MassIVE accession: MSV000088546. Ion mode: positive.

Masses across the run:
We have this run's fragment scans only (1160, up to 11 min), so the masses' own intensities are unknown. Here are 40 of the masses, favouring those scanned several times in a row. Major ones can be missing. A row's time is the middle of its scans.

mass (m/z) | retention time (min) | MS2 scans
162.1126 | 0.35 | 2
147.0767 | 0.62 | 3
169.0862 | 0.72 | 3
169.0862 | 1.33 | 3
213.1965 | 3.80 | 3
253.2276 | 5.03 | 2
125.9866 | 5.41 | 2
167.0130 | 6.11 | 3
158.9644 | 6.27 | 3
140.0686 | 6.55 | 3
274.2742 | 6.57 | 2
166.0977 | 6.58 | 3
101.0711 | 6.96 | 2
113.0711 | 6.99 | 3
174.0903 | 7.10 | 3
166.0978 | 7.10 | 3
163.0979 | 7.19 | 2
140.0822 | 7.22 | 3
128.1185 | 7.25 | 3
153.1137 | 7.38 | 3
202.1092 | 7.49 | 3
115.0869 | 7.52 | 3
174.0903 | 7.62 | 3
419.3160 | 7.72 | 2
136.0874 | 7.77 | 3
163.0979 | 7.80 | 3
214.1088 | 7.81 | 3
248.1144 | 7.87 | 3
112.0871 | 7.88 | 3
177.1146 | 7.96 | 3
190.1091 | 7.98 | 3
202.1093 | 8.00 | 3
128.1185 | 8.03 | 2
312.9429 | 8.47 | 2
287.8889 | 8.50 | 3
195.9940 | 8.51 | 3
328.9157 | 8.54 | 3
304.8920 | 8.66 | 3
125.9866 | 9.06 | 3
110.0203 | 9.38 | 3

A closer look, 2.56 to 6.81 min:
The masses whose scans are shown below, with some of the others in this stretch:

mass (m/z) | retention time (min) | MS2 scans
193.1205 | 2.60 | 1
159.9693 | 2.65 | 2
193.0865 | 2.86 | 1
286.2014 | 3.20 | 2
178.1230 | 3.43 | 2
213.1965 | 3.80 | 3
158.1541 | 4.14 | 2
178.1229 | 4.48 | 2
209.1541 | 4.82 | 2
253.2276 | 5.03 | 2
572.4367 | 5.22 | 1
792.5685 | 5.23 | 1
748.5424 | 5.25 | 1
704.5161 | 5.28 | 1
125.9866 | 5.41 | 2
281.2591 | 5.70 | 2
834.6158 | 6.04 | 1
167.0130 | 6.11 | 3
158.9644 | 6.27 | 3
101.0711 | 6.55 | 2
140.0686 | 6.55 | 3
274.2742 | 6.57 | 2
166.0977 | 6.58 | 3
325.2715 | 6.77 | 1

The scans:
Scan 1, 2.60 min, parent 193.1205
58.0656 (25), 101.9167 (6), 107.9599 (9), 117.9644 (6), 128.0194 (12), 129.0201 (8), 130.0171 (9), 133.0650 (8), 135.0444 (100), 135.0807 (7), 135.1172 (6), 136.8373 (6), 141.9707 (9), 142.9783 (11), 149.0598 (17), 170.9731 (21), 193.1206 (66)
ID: By mass alone: 135.0807 C9H11O+, 58.0656 C3H8N+.

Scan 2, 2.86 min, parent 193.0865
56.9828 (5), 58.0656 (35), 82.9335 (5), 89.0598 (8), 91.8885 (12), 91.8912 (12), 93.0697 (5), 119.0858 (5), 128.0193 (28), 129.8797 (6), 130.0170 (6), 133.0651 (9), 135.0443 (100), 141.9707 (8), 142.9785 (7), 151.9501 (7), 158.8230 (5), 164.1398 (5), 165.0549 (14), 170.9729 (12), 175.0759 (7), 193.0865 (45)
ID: Likely formula C11H12O3 ([M+H]+, ion C11H13O3+).
Structure candidates for C11H12O3 [M+H]+, most likely first:
  Piperonyl acetone, CC(=O)CCc1ccc2c(c1)OCO2: 9%
  Helional, CC(C=O)Cc1ccc2c(c1)OCO2: 6%
  not listed: 85%
Annotated peaks:
  193.0865: C11H13O3+ precursor
  175.0759: C11H11O2+
  165.0549: C9H9O3+
  135.0443: C8H7O2+
  133.0651: C9H9O+
  119.0858: C9H11+
  93.0697: C7H9+

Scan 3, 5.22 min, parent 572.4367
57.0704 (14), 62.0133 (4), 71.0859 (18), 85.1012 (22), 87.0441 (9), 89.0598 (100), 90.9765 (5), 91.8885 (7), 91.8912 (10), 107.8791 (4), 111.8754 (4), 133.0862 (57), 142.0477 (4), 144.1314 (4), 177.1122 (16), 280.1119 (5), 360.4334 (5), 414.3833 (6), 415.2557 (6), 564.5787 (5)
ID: Tentatively CCCCCCCCCCOCCOCCOCCOCCOCCOCCOCCOCCOCCO or a related isomer (C28H58O10, [M+NH4]+). Likely class: Organooxygen compounds.
Annotated peaks:
  415.2557: C18H39O10+
  177.1122: C8H17O4+
  133.0862: C6H13O3+
  89.0598: C4H9O2+
  87.0441: C4H7O2+
  85.1012: C6H13+
  71.0859: C5H11+
  57.0704: C4H9+

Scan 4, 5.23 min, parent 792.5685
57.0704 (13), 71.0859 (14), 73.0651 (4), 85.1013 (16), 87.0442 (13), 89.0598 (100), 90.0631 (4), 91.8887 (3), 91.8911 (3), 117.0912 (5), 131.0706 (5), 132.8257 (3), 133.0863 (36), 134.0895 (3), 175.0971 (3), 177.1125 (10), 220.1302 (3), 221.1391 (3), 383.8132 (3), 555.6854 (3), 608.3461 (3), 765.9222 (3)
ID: Tentatively CCCCCCCCCCOCCOCCOCCOCCOCCOCCOCCOCCOCCOCCOCCOCCOCCOCCO or a related isomer (C38H78O15, [M+NH4]+). Likely class: Organooxygen compounds.
Annotated peaks:
  177.1125: C8H17O4+
  133.0863: C6H13O3+
  131.0706: C6H11O3+
  117.0912: C6H13O2+
  89.0598: C4H9O2+
  87.0442: C4H7O2+
  85.1013: C6H13+
  73.0651: C4H9O+
  71.0859: C5H11+
  57.0704: C4H9+

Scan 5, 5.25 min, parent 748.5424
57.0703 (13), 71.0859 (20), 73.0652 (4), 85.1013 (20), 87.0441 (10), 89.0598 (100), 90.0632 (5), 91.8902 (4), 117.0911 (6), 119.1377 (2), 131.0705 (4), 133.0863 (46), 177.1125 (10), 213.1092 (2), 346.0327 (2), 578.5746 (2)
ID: Tentatively CCCCCCCCCCOCCOCCOCCOCCOCCOCCOCCOCCOCCOCCOCCOCCOCCO or a related isomer (C36H74O14, [M+NH4]+). Likely class: Organooxygen compounds.
Annotated peaks:
  177.1125: C8H17O4+
  133.0863: C6H13O3+
  117.0911: C6H13O2+
  89.0598: C4H9O2+
  87.0441: C4H7O2+
  85.1013: C6H13+
  71.0859: C5H11+
  57.0703: C4H9+

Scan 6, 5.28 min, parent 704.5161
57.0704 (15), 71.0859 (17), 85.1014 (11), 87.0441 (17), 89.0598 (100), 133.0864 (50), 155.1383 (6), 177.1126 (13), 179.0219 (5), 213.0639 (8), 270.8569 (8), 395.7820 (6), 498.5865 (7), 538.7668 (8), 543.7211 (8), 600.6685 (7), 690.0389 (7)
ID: Tentatively CCCCCCCCCCOCCOCCOCCOCCOCCOCCOCCOCCOCCOCCOCCOCCO or a related isomer (C34H70O13, [M+NH4]+). Likely class: Organooxygen compounds.
Annotated peaks:
  177.1126: C8H17O4+
  133.0864: C6H13O3+
  89.0598: C4H9O2+
  87.0441: C4H7O2+
  85.1014: C6H13+
  71.0859: C5H11+
  57.0704: C4H9+

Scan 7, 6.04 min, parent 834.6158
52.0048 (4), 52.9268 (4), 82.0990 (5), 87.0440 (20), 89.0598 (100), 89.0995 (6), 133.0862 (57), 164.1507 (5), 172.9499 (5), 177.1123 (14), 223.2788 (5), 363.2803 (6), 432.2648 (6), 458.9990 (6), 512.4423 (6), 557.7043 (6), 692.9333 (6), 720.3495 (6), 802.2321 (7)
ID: Tentatively CCCCCCCCCCCCCOCCOCCOCCOCCOCCOCCOCCOCCOCCOCCOCCOCCOCCOCCO or a related isomer (C41H84O15, [M+NH4]+).
Annotated peaks:
  177.1123: C8H17O4+
  133.0862: C6H13O3+
  89.0598: C4H9O2+
  87.0440: C4H7O2+

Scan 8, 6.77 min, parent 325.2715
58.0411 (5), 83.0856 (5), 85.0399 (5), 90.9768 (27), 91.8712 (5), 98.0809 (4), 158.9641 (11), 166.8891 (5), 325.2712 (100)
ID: By mass alone: 85.0399 C3H5N2O+, 83.0856 C6H11+.

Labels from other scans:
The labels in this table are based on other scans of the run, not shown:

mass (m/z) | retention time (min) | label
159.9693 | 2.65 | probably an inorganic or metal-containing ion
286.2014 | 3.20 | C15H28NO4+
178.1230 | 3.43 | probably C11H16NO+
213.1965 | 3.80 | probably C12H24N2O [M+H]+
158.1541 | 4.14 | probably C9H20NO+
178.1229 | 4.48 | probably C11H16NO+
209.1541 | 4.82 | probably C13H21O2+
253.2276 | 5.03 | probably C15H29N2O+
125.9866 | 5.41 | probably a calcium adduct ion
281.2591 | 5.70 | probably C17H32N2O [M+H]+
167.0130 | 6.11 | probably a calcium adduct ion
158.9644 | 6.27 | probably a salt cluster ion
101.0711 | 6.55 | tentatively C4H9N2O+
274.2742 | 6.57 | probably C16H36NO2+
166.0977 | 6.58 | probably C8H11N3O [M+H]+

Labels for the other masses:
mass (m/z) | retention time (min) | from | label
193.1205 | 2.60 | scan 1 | no label
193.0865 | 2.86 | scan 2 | probably C11H12O3 [M+H]+
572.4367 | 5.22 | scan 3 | tentatively CCCCCCCCCCOCCOCCOCCOCCOCCOCCOCCOCCOCCO or an isomer, C28H58O10 [M+NH4]+, usually a lab contaminant
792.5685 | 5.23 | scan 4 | tentatively CCCCCCCCCCOCCOCCOCCOCCOCCOCCOCCOCCOCCOCCOCCOCCOCCOCCO or an isomer, C38H78O15 [M+NH4]+, usually a lab contaminant
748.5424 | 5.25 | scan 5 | tentatively CCCCCCCCCCOCCOCCOCCOCCOCCOCCOCCOCCOCCOCCOCCOCCOCCO or an isomer, C36H74O14 [M+NH4]+, usually a lab contaminant
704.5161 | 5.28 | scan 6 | tentatively CCCCCCCCCCOCCOCCOCCOCCOCCOCCOCCOCCOCCOCCOCCOCCO or an isomer, C34H70O13 [M+NH4]+, usually a lab contaminant
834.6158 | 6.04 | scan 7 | tentatively CCCCCCCCCCCCCOCCOCCOCCOCCOCCOCCOCCOCCOCCOCCOCCOCCOCCOCCO or an isomer, C41H84O15 [M+NH4]+, usually a lab contaminant
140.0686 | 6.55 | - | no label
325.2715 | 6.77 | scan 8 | no label